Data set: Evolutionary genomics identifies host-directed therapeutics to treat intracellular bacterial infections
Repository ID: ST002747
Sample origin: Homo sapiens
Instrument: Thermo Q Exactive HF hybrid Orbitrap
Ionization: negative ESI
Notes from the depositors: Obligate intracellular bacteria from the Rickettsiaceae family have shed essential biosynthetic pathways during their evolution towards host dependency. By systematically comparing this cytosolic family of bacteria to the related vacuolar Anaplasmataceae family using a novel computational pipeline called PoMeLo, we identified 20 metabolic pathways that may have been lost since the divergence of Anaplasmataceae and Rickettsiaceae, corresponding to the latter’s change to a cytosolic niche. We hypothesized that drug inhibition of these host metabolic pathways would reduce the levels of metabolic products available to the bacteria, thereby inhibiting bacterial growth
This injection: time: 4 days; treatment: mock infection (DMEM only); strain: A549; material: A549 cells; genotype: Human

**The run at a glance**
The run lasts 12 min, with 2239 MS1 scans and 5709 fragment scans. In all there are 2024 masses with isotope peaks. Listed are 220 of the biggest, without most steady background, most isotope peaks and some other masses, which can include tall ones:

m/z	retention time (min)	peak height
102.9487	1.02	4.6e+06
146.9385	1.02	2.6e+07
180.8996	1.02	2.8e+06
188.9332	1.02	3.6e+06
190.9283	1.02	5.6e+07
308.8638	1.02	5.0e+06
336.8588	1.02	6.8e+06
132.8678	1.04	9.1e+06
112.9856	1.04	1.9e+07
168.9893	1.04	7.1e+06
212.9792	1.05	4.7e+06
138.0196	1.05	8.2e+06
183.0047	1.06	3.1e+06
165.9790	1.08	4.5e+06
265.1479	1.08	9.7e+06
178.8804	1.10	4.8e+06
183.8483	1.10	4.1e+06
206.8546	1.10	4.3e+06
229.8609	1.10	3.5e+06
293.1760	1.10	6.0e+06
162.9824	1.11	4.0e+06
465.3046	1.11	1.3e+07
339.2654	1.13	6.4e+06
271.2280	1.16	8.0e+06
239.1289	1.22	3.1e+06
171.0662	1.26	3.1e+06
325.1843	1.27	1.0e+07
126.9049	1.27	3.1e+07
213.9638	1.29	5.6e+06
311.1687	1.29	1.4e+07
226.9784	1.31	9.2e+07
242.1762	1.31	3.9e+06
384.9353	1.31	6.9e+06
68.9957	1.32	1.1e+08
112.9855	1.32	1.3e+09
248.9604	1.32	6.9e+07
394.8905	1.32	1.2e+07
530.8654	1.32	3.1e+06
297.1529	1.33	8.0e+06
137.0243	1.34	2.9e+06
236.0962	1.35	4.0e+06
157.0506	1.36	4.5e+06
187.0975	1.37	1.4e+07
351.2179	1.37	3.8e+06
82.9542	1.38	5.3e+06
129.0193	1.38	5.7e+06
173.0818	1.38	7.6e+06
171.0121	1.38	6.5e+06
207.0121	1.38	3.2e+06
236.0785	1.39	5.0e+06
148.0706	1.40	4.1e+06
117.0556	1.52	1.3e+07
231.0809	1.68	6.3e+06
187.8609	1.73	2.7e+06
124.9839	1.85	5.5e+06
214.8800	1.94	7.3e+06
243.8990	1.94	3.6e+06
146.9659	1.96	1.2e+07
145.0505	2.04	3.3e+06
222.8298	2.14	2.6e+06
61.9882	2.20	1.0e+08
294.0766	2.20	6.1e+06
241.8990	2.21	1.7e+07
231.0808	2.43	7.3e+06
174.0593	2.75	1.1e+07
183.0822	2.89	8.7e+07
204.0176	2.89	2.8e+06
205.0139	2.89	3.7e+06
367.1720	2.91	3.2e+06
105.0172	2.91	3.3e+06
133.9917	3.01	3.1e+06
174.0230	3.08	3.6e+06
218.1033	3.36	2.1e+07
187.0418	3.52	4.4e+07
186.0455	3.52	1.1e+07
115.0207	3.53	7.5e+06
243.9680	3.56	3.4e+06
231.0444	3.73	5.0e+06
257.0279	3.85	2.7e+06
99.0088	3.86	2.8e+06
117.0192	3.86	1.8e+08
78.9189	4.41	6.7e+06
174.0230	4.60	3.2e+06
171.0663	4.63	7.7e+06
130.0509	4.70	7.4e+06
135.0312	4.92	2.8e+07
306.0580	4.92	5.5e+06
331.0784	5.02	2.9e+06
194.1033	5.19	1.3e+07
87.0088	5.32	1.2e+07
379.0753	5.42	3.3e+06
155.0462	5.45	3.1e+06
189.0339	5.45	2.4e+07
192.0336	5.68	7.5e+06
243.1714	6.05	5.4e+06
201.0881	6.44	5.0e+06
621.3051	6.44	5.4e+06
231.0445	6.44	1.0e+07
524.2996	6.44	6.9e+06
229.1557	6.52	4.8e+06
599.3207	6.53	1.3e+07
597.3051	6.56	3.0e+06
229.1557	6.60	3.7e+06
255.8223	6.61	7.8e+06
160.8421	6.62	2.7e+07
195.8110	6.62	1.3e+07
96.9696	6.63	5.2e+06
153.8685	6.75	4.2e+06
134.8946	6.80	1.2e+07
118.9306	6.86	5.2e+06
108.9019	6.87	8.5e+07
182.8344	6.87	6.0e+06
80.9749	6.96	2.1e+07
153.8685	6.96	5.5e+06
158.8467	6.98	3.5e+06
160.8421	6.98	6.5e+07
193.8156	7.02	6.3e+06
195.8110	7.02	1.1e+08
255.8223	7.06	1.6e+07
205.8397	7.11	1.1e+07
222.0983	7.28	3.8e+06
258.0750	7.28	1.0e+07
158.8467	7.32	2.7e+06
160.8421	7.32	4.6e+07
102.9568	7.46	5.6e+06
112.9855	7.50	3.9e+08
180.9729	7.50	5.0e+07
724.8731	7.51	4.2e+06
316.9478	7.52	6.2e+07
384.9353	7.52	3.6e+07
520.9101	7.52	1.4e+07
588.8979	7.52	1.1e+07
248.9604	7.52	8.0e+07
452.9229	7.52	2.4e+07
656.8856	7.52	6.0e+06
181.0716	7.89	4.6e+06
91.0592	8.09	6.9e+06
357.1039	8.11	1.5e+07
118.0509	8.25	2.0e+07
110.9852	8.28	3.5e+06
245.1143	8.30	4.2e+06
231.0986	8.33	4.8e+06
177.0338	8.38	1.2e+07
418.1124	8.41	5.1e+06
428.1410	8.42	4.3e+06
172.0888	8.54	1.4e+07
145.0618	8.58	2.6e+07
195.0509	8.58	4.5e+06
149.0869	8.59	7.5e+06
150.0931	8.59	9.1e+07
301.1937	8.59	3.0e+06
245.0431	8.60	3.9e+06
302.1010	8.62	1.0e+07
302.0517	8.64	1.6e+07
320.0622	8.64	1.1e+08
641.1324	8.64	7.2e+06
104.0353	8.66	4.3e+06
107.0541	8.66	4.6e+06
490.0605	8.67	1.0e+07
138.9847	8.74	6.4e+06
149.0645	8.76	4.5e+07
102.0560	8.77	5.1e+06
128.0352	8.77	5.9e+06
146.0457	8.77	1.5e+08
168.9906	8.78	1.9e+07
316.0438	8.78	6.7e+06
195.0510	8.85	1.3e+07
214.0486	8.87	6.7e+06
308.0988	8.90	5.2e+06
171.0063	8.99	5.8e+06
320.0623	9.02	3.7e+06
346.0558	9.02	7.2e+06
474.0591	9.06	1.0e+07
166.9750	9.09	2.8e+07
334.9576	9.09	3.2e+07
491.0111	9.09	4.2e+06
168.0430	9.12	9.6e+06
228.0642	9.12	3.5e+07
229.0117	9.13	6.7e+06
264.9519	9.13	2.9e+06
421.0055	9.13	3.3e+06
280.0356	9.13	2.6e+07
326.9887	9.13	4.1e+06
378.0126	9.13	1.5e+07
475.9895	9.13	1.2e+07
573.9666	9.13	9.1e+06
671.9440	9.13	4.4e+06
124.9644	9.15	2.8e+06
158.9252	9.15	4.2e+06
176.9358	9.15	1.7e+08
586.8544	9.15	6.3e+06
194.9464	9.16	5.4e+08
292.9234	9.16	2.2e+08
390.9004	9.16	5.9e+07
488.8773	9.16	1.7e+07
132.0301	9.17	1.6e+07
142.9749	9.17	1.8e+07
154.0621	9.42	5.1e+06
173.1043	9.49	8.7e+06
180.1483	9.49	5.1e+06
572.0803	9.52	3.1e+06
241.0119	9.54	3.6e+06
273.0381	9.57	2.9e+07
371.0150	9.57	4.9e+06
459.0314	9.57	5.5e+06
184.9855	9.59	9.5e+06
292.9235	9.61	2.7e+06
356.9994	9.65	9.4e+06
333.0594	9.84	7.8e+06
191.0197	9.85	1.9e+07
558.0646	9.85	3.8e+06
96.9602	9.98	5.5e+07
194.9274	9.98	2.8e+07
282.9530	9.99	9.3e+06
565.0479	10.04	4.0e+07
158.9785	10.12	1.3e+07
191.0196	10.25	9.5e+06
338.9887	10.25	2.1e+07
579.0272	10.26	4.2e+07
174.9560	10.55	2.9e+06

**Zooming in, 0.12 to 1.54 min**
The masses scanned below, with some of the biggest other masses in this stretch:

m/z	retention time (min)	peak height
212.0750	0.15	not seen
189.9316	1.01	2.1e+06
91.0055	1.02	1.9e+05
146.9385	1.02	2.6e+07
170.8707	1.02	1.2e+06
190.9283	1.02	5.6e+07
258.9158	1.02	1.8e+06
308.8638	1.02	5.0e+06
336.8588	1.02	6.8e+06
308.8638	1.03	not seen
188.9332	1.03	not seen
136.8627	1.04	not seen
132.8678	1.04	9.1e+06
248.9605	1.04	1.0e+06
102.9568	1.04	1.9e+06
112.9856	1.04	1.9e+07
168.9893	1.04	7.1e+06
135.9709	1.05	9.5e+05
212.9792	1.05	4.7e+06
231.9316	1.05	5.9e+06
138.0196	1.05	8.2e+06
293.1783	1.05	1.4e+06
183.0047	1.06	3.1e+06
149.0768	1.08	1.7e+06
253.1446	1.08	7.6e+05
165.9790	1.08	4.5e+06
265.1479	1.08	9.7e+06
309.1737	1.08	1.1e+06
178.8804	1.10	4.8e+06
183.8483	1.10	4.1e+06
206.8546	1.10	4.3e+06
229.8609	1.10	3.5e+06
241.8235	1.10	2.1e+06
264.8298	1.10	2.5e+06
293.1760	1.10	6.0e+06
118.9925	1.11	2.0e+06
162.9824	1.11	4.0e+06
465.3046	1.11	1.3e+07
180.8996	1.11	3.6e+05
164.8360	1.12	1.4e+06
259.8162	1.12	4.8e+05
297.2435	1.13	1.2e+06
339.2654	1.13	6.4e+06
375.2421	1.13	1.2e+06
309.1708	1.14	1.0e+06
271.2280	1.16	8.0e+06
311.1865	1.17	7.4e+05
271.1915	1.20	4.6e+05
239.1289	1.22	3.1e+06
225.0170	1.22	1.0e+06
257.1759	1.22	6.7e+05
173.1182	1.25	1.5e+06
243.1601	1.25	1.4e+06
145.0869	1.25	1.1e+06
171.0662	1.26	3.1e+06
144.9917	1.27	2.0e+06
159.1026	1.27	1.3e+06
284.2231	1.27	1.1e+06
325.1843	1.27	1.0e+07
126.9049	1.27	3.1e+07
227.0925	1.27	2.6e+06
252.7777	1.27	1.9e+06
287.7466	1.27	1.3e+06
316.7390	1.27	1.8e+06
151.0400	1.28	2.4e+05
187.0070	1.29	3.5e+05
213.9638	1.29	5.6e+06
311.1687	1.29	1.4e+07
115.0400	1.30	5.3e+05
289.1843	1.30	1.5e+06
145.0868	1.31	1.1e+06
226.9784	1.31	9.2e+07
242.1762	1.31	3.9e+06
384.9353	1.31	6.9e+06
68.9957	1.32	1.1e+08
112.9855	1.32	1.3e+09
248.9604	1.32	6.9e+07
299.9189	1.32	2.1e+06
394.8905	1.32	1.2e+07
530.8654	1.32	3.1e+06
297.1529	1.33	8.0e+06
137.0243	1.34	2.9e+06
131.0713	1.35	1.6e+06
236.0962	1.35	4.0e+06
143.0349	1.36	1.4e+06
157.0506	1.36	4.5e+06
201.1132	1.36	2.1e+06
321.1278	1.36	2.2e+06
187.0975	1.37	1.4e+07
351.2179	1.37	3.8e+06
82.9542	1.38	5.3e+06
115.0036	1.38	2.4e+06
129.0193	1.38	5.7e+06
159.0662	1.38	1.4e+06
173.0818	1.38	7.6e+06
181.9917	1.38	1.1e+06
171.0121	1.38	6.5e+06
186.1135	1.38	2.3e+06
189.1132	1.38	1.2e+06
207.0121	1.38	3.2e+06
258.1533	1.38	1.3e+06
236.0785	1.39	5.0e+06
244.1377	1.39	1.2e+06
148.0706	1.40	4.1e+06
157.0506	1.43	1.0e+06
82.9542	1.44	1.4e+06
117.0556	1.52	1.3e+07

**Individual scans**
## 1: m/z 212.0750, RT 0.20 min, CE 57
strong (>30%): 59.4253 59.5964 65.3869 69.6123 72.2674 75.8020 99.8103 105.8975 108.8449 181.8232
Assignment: Tentative composition C10H14NO2S-. Some main peaks are unassigned, so the spectrum may be mixed.

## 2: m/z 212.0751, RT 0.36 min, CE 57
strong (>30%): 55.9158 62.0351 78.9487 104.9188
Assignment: Tentative composition C10H14NO2S-. Some main peaks are unassigned, so the spectrum may be mixed.

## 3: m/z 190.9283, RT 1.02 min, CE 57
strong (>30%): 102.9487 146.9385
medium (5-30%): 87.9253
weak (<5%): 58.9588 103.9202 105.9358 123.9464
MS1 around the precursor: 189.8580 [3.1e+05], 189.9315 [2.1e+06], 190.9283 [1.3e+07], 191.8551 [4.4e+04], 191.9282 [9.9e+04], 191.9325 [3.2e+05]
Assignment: Likely inorganic or metal-containing ion. (p = 0.80)

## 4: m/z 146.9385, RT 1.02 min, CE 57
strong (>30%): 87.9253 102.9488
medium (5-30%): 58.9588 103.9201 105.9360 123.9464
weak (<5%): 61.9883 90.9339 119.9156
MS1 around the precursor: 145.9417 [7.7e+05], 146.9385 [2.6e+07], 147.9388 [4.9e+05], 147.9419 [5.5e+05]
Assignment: Likely inorganic or metal-containing ion. (p = 0.80)

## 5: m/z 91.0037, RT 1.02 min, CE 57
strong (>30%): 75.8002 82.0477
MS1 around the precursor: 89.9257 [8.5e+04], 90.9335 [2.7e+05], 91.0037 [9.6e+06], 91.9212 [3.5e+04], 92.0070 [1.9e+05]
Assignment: Tentative composition C2H3O4-. This scan alone may not settle the call.

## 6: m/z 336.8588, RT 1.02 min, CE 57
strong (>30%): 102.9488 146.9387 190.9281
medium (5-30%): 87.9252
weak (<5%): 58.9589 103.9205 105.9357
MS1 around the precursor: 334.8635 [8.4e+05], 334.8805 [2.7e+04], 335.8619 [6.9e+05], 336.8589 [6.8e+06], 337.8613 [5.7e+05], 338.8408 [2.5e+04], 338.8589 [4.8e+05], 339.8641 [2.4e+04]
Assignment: Likely inorganic or metal-containing ion. (p = 0.80)

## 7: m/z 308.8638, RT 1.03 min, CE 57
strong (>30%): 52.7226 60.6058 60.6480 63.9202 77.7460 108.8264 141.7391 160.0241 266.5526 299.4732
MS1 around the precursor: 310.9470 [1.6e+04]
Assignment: Likely inorganic or metal-containing ion. This scan alone may not settle the call. (p = 0.78)

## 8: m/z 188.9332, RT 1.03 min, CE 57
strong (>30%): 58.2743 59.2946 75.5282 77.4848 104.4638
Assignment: Likely inorganic or metal-containing ion. This scan alone may not settle the call. (p = 0.73)

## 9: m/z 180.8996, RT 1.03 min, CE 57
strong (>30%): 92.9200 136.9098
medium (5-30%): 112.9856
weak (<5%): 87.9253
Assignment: Likely inorganic or metal-containing ion. This scan alone may not settle the call. (p = 0.78)

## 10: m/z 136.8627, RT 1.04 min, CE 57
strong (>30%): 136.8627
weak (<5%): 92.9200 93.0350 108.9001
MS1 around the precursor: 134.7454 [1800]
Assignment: Likely inorganic or metal-containing ion. This scan alone may not settle the call. (p = 0.78)

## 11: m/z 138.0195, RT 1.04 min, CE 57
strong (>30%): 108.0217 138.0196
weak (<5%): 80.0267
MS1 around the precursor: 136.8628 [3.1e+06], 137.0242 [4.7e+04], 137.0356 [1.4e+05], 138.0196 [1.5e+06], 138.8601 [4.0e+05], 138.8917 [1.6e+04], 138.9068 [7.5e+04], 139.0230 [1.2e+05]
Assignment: Likely formula C6H5NO3 ([M-H]-, ion C6H4NO3-).

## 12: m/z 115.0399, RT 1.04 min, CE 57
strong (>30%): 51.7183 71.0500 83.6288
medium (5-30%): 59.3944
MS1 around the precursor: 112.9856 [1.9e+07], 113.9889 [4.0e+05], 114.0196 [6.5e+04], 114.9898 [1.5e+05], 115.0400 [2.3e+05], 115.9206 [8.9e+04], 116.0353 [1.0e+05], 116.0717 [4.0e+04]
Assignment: Composition C5H7O3-; not identified further. This scan alone may not settle the call. Some main peaks are unassigned, so the spectrum may be mixed.

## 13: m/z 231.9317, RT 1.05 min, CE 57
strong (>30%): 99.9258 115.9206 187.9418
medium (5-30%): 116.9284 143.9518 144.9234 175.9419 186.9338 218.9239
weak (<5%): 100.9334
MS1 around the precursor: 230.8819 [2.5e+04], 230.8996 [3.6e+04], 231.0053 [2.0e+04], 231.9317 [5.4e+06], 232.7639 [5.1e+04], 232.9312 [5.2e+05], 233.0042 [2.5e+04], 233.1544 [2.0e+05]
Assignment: Likely inorganic or metal-containing ion. (p = 0.80)

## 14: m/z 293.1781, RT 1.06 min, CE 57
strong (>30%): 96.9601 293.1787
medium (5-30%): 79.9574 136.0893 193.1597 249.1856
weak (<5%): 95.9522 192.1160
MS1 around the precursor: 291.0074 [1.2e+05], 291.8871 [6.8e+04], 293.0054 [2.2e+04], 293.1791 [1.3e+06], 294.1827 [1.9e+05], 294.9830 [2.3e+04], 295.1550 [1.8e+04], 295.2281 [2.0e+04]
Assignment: Tentatively Myristyl sulfate, CCCCCCCCCCCCCCOS(=O)(=O)O or a related isomer (C14H30O4S, [M-H]-). (p = 0.56).
Peak assignments: 96.9601: HO4S- (C14H28 lost); 193.1597: C13H21O-; 293.1787: precursor

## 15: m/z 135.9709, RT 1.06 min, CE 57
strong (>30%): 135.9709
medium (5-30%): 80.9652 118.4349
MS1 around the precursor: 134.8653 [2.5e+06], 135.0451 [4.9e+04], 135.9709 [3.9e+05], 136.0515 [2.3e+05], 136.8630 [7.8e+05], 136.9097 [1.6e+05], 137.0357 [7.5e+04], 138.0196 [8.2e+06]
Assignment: Likely formula C2H3NO4S ([M-H]-, ion C2H2NO4S-). This scan alone may not settle the call. (p = 0.92).
Peak assignments: 80.9652: HO3S- (C2HNO lost); 135.9709: precursor
Chance of each structure for C2H3NO4S [M-H]-: isocyanatomethanesulfonic acid, O=C=NCS(=O)(=O)O (17%); O=C1COS(=O)(=O)N1 (in silico) (4%); something else (79%)

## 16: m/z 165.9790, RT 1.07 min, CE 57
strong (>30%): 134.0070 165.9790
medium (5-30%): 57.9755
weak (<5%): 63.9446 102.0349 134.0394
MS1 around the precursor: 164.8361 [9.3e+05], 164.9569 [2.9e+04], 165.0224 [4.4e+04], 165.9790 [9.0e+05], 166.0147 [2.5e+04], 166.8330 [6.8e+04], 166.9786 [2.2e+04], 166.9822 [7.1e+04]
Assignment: Likely 2-Mercaptobenzothiazole, Sc1nc2ccccc2s1 (C7H5NS2, [M-H]-). (p = 0.76).
Peak assignments: 57.9755: CNS- (C6H4S lost); 102.0349: C7H4N- (S2 lost); 134.0070: C7H4NS- (S lost); 165.9790: precursor
Chance of each structure for C7H5NS2 [M-H]-: 2-Mercaptobenzothiazole, Sc1nc2ccccc2s1 (76%); 1,2-benzodithiol-3-imine, N=c1ssc2ccccc12 (6%); something else (18%)

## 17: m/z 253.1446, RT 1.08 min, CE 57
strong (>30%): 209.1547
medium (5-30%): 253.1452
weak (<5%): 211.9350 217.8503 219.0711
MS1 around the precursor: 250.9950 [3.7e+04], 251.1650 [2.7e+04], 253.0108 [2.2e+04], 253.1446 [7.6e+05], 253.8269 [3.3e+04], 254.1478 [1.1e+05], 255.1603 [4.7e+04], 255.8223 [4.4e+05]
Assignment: Likely formula C14H22O4 ([M-H]-, ion C14H21O4-). (p = 0.89).
Peak assignments: 209.1547: C13H21O2- (CO2 lost); 253.1452: precursor
Chance of each structure for C14H22O4 [M-H]-: C=C1C(=O)OC(CCCCCCCC)C1C(=O)O (14%); something else (86%)

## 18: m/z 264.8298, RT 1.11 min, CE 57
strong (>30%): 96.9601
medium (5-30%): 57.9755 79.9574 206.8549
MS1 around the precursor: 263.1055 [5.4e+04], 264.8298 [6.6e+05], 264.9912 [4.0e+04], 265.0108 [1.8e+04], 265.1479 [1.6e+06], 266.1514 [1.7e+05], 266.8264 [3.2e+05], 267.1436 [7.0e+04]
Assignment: Likely inorganic or metal-containing ion. (p = 0.80) The spectrum may be mixed.

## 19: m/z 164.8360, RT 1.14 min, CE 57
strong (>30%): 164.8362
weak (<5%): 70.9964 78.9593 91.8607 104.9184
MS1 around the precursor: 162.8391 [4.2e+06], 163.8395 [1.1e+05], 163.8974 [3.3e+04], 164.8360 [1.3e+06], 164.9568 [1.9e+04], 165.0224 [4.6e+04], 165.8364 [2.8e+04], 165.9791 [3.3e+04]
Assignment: Likely inorganic or metal-containing ion. (p = 0.65)

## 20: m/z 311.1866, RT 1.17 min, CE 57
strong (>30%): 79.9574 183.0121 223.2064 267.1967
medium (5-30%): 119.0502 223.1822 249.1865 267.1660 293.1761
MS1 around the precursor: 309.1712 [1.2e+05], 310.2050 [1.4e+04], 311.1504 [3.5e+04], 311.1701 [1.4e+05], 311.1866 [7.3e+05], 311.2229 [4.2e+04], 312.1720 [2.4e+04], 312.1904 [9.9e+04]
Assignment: Likely formula C17H28O5 ([M-H]-, ion C17H27O5-). (p = 0.85).
Peak assignments: 119.0502: C8H7O- (C9H20O4 lost); 223.2064: C15H27O- (C2O4 lost); 249.1865: C16H25O2- (CH2O3 lost); 267.1967: C16H27O3- (CO2 lost); 293.1761: C17H25O4- (H2O lost)
Chance of each structure for C17H28O5 [M-H]-: 11-(2-hydroxy-3,4-dimethyl-5-oxofuran-2-yl)undecanoic acid, CC1=C(C)C(O)(CCCCCCCCCCC(=O)O)OC1=O (19%); COC(C)(C)CCCC(C)CC=C(C(=O)O)C(C)=CC(=O)O (15%); 5-oxo-2-(1-oxododecan-2-yl)oxolane-2-carboxylic acid, CCCCCCCCCCC(C=O)C1(C(=O)O)CCC(=O)O1 (3%); something else (63%)

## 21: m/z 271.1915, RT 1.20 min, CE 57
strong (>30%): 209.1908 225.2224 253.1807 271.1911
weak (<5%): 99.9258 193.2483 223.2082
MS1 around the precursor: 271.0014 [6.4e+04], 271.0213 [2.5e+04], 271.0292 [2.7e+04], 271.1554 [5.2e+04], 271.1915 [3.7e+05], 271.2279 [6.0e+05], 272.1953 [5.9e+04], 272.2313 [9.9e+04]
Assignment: Composition C15H27O4-; not identified further. (p = 0.95) The spectrum may be mixed.
Peak assignments: 209.1908: C14H25O- (CH2O3 lost); 253.1807: C15H25O3- (H2O lost); 271.1911: precursor

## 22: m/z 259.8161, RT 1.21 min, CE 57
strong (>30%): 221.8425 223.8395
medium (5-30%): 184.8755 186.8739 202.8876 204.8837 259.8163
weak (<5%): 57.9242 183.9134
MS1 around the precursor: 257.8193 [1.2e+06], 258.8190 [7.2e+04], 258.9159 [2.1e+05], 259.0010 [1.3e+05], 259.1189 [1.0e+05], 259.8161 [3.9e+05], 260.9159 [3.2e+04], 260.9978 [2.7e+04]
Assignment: Likely inorganic or metal-containing ion. (p = 0.80)

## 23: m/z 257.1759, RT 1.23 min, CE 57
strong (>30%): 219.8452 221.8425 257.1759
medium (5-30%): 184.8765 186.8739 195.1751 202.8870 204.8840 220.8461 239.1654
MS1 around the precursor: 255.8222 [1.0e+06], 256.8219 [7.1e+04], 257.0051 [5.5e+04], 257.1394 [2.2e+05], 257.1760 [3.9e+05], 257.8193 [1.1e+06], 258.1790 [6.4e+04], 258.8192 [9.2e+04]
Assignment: Likely formula C14H26O4 ([M-H]-, ion C14H25O4-). Some main peaks are unassigned, so the spectrum may be mixed.

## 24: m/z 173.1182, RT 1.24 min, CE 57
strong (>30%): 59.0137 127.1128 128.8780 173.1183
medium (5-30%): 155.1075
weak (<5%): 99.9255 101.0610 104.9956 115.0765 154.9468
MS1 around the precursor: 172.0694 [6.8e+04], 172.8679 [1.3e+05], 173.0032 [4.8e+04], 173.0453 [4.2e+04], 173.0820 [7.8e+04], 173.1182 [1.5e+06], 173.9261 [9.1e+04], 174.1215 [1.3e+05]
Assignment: Composition C9H17O3-; not identified further. This scan alone may not settle the call. (p = 0.98).
Peak assignments: 59.0137: C2H3O2- (C7H14O lost); 101.0610: C5H9O2- (C4H8O lost); 127.1128: C8H15O- (CH2O2 lost); 155.1075: C9H15O2- (H2O lost); 173.1183: precursor

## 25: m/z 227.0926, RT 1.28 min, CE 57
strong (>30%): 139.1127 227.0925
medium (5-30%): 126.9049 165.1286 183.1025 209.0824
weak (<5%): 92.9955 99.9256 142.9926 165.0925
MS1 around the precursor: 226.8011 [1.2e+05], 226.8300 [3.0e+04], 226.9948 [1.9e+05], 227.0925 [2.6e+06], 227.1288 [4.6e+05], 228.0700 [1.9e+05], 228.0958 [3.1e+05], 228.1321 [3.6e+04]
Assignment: Likely formula C11H16O5 ([M-H]-, ion C11H15O5-). (p = 0.98).
Peak assignments: 139.1127: C9H15O- (C2O4 lost); 183.1025: C10H15O3- (CO2 lost); 209.0824: C11H13O4- (H2O lost); 227.0925: precursor

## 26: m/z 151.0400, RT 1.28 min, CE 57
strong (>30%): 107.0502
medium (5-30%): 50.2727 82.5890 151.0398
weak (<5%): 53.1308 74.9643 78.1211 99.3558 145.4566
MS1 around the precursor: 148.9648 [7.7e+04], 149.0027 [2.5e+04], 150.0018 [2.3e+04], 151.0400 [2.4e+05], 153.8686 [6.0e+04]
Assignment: Likely formula C8H8O3 ([M-H]-, ion C8H7O3-). This scan alone may not settle the call. (p = 0.91).
Peak assignments: 107.0502: C7H7O- (CO2 lost); 151.0398: precursor
Chance of each structure for C8H8O3 [M-H]-: O=C(c1ccccc1)C(O)O (12%); 2,3-dihydro-1-benzofuran-2,3-diol, OC1Oc2ccccc2C1O (5%); 3H-2-benzofuran-1,1-diol, OC1(O)OCc2ccccc21 (5%); something else (78%)

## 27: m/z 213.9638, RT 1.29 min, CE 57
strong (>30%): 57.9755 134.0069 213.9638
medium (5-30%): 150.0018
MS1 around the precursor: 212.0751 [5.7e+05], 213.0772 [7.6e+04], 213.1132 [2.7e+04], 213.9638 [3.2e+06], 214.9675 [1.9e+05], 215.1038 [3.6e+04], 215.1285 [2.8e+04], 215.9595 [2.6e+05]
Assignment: Likely formula C7H5NO3S2 ([M-H]-, ion C7H4NO3S2-). (p = 1.00).
Peak assignments: 57.9755: CNS- (C6H4O3S lost); 134.0069: C7H4NS- (SO3 lost); 150.0018: C7H4NOS- (O2S lost); 213.9638: precursor
Chance of each structure for C7H5NO3S2 [M-H]-: 2-Benzothiazolesulfonic acid, O=S(=O)(O)c1nc2ccccc2s1 (50%); something else (50%)

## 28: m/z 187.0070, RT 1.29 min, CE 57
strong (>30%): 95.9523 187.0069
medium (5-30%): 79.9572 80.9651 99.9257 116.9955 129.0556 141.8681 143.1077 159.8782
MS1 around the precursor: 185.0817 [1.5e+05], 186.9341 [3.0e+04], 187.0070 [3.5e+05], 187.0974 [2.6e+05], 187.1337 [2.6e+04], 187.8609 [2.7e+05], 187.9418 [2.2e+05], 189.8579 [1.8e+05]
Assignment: Likely formula C7H8O4S ([M-H]-, ion C7H7O4S-). (p = 0.97).
Peak assignments: 80.9651: HO3S- (C7H6O lost); 187.0069: precursor
Chance of each structure for C7H8O4S [M-H]-: Benzyl alcohol sulphate, O=S(=O)(O)OCc1ccccc1 (13%); something else (87%)

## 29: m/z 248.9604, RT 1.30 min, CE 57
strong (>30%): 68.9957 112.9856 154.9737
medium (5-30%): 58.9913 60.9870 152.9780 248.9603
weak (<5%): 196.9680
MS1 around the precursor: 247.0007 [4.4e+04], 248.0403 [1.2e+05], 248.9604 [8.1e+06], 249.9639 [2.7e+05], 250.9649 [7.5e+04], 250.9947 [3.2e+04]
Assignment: Composition C4F6NaO4-; not identified further. Another ion of the same compound would help confirm this. (p = 0.94).
Peak assignments: 68.9957: CF3- (C3F3NaO4 lost); 112.9856: C2F3O2- (C2F3NaO2 lost); 154.9737: C2F4NaO2- (C2F2O2 lost); 248.9603: precursor

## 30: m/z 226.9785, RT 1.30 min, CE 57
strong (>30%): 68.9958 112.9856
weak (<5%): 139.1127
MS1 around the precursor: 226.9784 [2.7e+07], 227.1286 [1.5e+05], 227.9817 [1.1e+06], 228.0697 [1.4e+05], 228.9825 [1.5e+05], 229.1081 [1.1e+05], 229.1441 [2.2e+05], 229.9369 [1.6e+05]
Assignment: Composition C4HF6O4-; not identified further. (p = 0.96).
Peak assignments: 68.9958: CF3- (C3HF3O4 lost); 112.9856: C2F3O2- (C2HF3O2 lost)

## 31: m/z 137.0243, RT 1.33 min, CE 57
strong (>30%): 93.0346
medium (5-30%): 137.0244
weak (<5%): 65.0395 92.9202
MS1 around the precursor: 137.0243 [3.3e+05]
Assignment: Likely formula C7H6O3 ([M-H]-, ion C7H5O3-). (p = 0.99).
Peak assignments: 65.0395: C5H5- (C2O3 lost); 93.0346: C6H5O- (CO2 lost); 137.0244: precursor
Chance of each structure for C7H6O3 [M-H]-: Salicylic acid, O=C(O)c1ccccc1O (49%); 4-Hydroxybenzoic acid, O=C(O)c1ccc(O)cc1 (18%); something else (33%)

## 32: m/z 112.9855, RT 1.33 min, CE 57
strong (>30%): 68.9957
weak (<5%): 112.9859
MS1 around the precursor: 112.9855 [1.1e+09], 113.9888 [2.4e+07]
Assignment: Likely Trifluoroacetic acid, O=C(O)C(F)(F)F (C2HF3O2, [M-H]-). (p = 0.76). Likely class: Carboxylic acids and derivatives. This scan alone may not settle the call.
Peak assignments: 68.9957: CF3- (CO2 lost); 112.9859: precursor
Chance of each structure for C2HF3O2 [M-H]-: Trifluoroacetic acid, O=C(O)C(F)(F)F (76%); something else (24%)

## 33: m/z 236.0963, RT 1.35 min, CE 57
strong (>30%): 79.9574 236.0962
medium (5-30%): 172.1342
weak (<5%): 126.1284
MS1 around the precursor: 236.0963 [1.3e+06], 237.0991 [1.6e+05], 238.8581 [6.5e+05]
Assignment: Likely formula C9H19NO4S ([M-H]-, ion C9H18NO4S-). (p = 0.99).
Peak assignments: 172.1342: C9H18NO2- (O2S lost); 236.0962: precursor
Chance of each structure for C9H19NO4S [M-H]-: (dibutylamino)-oxomethanesulfonic acid, CCCCN(CCCC)C(=O)S(=O)(=O)O (11%); something else (89%)

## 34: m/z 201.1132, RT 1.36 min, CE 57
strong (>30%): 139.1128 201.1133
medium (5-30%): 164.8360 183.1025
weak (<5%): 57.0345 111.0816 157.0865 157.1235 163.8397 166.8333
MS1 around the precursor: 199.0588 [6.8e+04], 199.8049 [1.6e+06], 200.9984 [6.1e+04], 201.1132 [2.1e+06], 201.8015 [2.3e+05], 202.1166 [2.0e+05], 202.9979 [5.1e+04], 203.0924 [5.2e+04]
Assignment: [M-H]- of Sebacic acid (C10H18O4); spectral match. O=C(O)CCCCCCCCC(=O)O.
Peak assignments: 57.0345: C3H5O- (C7H12O3 lost); 111.0816: C7H11O- (C3H6O3 lost); 139.1128: C9H15O- (CH2O3 lost); 157.1235: C9H17O2- (CO2 lost); 183.1025: C10H15O3- (H2O lost); 201.1133: precursor

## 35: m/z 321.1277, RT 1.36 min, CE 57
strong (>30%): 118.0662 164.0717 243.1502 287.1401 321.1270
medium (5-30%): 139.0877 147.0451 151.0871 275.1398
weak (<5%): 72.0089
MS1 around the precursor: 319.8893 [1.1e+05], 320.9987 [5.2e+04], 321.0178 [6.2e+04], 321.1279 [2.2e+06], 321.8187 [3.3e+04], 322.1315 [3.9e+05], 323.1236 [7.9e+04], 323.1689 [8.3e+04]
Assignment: Likely formula C16H22N2O3S ([M-H]-, ion C16H21N2O3S-). (p = 0.96).
Peak assignments: 72.0089: C2H2NO2-; 118.0662: C8H8N-; 139.0877: C7H11N2O- (C9H10O2S lost); 147.0451: C9H7O2- (C7H14N2OS lost); 151.0871: C8H11N2O- (C8H10O2S lost); 164.0717: C9H10NO2- (C7H11NOS lost); 243.1502: C15H19N2O- (CH2O2S lost); 275.1398: C15H19N2O3- (CH2S lost); 287.1401: C16H19N2O3- (H2S lost); 321.1270: precursor
Chance of each structure for C16H22N2O3S [M-H]-: CC(C)C1NC(C(=O)NC(Cc2ccccc2)C(=O)O)CS1 (in silico) (14%); CCCC1NC(C(=O)NC(Cc2ccccc2)C(=O)O)CS1 (in silico) (3%); something else (83%)

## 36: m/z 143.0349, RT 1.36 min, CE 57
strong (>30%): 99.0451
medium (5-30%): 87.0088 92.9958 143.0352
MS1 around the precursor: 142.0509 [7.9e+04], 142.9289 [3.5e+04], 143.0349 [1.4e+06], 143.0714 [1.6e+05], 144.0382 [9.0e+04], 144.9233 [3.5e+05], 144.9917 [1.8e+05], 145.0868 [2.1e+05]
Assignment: Likely formula C6H8O4 ([M-H]-, ion C6H7O4-). (p = 0.98).
Peak assignments: 87.0088: C3H3O3- (C3H4O lost); 99.0451: C5H7O2- (CO2 lost); 143.0352: precursor

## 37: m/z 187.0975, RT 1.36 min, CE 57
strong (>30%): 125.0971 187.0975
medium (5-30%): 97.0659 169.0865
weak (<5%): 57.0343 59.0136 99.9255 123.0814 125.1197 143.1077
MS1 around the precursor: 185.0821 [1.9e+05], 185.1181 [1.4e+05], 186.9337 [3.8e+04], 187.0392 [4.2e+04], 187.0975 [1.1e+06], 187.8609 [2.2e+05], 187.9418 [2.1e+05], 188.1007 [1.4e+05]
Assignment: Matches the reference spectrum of Azelaic acid. Formula C9H16O4, ion [M-H]-, structure C(=O)(O)CCCCCCCC(=O)O.
Peak assignments: 57.0343: C3H5O- (C6H10O3 lost); 97.0659: C6H9O- (C3H6O3 lost); 123.0814: C8H11O- (CH2O2 + H2O lost); 125.0971: C8H13O- (CH2O3 lost); 143.1077: C8H15O2- (CO2 lost); 169.0865: C9H13O3- (H2O lost); 187.0975: precursor

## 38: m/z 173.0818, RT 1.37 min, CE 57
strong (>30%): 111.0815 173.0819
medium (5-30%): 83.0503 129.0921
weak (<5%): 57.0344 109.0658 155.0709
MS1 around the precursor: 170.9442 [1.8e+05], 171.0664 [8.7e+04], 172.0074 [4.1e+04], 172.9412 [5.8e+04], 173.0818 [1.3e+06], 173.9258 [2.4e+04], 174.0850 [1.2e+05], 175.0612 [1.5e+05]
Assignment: [M-H]-, C8H14O4, C(=O)(O)CCCCCCC(=O)O, Suberic acid [level 2] In shorthand, FA 8:1;O2.
Peak assignments: 57.0344: C3H5O- (C5H8O3 lost); 83.0503: C5H7O- (C3H6O3 lost); 109.0658: C7H9O- (CH2O2 + H2O lost); 111.0815: C7H11O- (CH2O3 lost); 129.0921: C7H13O2- (CO2 lost); 173.0819: precursor

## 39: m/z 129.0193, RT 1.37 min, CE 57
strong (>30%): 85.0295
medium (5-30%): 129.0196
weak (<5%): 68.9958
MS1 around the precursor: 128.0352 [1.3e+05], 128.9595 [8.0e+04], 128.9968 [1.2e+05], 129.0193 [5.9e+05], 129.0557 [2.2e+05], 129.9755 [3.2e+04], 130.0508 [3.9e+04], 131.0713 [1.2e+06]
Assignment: Likely formula C5H6O4 ([M-H]-, ion C5H5O4-). (p = 0.94).
Peak assignments: 85.0295: C4H5O2- (CO2 lost); 129.0196: precursor

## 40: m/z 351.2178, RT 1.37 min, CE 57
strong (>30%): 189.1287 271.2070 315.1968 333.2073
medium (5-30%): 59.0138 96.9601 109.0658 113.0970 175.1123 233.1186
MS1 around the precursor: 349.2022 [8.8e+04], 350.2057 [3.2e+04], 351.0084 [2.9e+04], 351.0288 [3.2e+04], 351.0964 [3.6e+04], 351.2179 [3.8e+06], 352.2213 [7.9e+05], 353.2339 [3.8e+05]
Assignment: Putatively Prostaglandin E2 (C20H32O5, [M-H]-): C(=CCCCC(=O)O)CC1C(=O)CC(O)C1C=CC(O)CCCCC Alternative with the same formula: prostaglandin h2 (CCCCCC(O)C=CC1C2CC(OO2)C1CC=CCCCC(=O)O).
Peak assignments: 59.0138: C2H3O2-; 109.0658: C7H9O-; 113.0970: C7H13O-; 175.1123: C12H15O- (C8H16O4 lost); 189.1287: C13H17O- (C7H14O4 lost); 233.1186: C14H17O3- (C6H14O2 lost); 271.2070: C19H27O- (CH4O4 lost); 315.1968: C20H27O3- (2 H2O lost); 333.2073: C20H29O4- (H2O lost)

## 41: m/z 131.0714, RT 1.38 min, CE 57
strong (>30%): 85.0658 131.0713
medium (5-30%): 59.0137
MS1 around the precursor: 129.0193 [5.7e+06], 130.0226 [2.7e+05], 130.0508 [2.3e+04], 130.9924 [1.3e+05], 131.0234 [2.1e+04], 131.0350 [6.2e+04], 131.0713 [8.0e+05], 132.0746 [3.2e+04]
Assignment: Composition C6H11O3-; not identified further. (p = 1.00).
Peak assignments: 59.0137: C2H3O2- (C4H8O lost); 85.0658: C5H9O- (CH2O2 lost); 131.0713: precursor

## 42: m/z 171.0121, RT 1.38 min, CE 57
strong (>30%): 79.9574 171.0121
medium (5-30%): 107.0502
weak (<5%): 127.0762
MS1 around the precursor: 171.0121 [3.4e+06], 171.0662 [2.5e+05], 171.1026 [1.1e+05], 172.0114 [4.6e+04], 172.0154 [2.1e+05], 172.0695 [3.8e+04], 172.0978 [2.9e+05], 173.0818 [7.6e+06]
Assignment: Putatively p-Toluenesulfonic acid (C7H8O3S, [M-H]-): Cc1ccc(S(=O)(=O)O)cc1.
Peak assignments: 107.0502: C7H7O- (O2S lost); 171.0121: precursor

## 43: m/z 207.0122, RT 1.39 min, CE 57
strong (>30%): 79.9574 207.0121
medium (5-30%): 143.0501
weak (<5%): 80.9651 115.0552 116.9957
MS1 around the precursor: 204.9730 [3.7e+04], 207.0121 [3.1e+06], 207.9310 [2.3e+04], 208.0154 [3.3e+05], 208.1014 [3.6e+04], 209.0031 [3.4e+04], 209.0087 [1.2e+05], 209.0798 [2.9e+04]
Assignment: Likely formula C10H8O3S ([M-H]-, ion C10H7O3S-). (p = 1.00).
Peak assignments: 80.9651: HO3S- (C10H6 lost); 115.0552: C9H7- (CO3S lost); 143.0501: C10H7O- (O2S lost); 207.0121: precursor

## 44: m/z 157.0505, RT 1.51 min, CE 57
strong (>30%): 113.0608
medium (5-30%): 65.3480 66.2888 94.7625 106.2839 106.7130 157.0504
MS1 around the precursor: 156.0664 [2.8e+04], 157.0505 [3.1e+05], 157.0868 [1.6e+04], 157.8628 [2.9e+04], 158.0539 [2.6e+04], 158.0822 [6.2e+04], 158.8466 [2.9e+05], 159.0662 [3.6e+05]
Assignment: Likely formula C7H10O4 ([M-H]-, ion C7H9O4-). This scan alone may not settle the call. (p = 0.83).
Peak assignments: 113.0608: C6H9O2- (CO2 lost); 157.0504: precursor

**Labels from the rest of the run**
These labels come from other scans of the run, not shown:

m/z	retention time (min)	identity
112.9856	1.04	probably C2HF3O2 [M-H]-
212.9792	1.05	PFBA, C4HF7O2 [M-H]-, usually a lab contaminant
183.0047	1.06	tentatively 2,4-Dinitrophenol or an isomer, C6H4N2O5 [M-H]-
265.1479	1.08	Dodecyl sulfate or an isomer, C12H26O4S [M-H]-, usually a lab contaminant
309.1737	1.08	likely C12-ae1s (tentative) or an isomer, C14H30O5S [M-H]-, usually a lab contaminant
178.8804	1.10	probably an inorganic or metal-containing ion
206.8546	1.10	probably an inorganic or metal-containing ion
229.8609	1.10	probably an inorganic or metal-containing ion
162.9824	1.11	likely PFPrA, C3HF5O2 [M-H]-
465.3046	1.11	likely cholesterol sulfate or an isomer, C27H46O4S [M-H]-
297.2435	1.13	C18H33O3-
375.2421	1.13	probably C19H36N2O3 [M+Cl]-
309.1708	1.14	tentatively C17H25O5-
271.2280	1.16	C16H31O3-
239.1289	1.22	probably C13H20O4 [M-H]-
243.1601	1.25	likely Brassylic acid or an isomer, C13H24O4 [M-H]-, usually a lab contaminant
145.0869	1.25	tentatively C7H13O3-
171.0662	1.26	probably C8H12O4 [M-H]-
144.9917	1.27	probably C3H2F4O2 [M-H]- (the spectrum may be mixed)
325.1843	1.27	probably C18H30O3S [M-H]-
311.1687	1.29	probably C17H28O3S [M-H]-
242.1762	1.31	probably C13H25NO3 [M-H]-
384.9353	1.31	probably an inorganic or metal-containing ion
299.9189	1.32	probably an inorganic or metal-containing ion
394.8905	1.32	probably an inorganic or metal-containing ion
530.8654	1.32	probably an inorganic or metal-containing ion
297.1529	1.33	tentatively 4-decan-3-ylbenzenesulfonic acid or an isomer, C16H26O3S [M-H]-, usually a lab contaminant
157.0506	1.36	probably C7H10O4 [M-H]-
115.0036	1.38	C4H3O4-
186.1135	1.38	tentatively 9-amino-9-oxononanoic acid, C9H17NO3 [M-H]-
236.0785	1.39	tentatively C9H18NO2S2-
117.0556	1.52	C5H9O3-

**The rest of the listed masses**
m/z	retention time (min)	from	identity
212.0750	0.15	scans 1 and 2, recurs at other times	tentatively C10H14NO2S- (the spectrum may be mixed) (not in the survey scan, so doubtful) (perhaps background, or a peak's tail)
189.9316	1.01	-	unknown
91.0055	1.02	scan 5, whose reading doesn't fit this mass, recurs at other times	unknown (perhaps background, or a peak's tail)
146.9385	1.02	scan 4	probably an inorganic or metal-containing ion
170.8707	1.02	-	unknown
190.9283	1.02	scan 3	probably an inorganic or metal-containing ion
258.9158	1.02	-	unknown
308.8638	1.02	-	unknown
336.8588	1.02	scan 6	probably an inorganic or metal-containing ion
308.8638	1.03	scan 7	probably an inorganic or metal-containing ion (not in the survey scan, so doubtful)
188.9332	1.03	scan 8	probably an inorganic or metal-containing ion (not in the survey scan, so doubtful)
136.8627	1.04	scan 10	probably an inorganic or metal-containing ion (not in the survey scan, so doubtful)
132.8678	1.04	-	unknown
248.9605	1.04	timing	probably [2M+Na-2H]- of the molecule that gives 112.9856 (C2HF3O2)
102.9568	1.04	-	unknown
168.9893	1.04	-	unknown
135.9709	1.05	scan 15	probably C2H3NO4S [M-H]-
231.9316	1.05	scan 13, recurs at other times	probably an inorganic or metal-containing ion (perhaps background, or a peak's tail)
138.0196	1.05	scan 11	probably C6H5NO3 [M-H]-
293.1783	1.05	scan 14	tentatively Myristyl sulfate or an isomer, C14H30O4S [M-H]-, usually a lab contaminant
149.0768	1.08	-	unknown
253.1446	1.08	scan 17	probably C14H22O4 [M-H]-
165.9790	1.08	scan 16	likely 2-Mercaptobenzothiazole, C7H5NS2 [M-H]-, usually a lab contaminant
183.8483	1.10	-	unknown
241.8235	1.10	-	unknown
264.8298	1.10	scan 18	probably an inorganic or metal-containing ion
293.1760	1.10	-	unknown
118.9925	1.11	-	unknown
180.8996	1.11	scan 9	probably an inorganic or metal-containing ion
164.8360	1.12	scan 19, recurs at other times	probably an inorganic or metal-containing ion (perhaps background, or a peak's tail)
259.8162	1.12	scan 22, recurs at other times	probably an inorganic or metal-containing ion (perhaps background, or a peak's tail)
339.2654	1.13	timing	probably [M-H]- of the molecule that gives 375.2421 (C19H36N2O3)
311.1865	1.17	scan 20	probably C17H28O5 [M-H]-
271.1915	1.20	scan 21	C15H27O4- (the spectrum may be mixed)
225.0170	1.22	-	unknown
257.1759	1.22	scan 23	probably C14H26O4 [M-H]- (the spectrum may be mixed)
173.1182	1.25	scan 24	probably C9H17O3-
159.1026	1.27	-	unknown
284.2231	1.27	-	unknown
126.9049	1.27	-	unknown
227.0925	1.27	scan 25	probably C11H16O5 [M-H]-
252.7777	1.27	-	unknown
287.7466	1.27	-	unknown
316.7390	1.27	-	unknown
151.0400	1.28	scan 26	probably C8H8O3 [M-H]-
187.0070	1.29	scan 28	probably C7H8O4S [M-H]-
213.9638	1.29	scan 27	probably C7H5NO3S2 [M-H]-
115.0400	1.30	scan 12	probably C5H7O3- (the spectrum may be mixed)
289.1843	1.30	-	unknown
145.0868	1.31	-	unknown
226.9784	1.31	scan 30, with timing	probably [2M-H]- of the molecule that gives 112.9855 (likely Trifluoroacetic acid), usually a lab contaminant
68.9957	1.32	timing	probably an in-source fragment of the molecule that gives 112.9855 (likely Trifluoroacetic acid), usually a lab contaminant
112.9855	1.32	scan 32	likely Trifluoroacetic acid, C2HF3O2 [M-H]-, usually a lab contaminant
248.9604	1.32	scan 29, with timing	probably [2M+Na-2H]- of the molecule that gives 112.9855 (likely Trifluoroacetic acid), usually a lab contaminant
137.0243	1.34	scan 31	probably C7H6O3 [M-H]-
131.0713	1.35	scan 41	C6H11O3-
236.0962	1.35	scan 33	probably C9H19NO4S [M-H]-
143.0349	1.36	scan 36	probably C6H8O4 [M-H]-
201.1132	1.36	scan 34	putatively Sebacic acid, C10H18O4 [M-H]-
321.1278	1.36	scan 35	probably C16H22N2O3S [M-H]-
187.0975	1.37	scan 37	putatively Azelaic acid, C9H16O4 [M-H]-
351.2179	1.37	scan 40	putatively Prostaglandin E2 or an isomer, C20H32O5 [M-H]-
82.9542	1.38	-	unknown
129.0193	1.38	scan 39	probably C5H6O4 [M-H]-
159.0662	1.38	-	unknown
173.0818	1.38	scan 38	putatively Suberic acid, C8H14O4 [M-H]-
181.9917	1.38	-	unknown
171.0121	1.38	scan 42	putatively p-Toluenesulfonic acid, C7H8O3S [M-H]-, usually a lab contaminant
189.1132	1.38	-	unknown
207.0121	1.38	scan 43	probably C10H8O3S [M-H]-
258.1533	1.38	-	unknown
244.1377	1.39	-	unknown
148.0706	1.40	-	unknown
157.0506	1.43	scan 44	probably C7H10O4 [M-H]-
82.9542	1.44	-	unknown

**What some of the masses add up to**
- At 1.04 min, 2 masses probably come from one molecule, C2HF3O2: 112.9856 [M-H]- and 248.9605 [2M+Na-2H]-.
- At 1.13 min, 2 masses probably come from one molecule, C19H36N2O3: 375.2421 [M+Cl]- and 339.2654 [M-H]-.
- At 1.32 min, 4 masses probably come from one molecule, likely Trifluoroacetic acid (C2HF3O2), usually a lab contaminant: 112.9855 [M-H]-, 226.9784 [2M-H]-, 248.9604 [2M+Na-2H]- and 68.9957 fragment.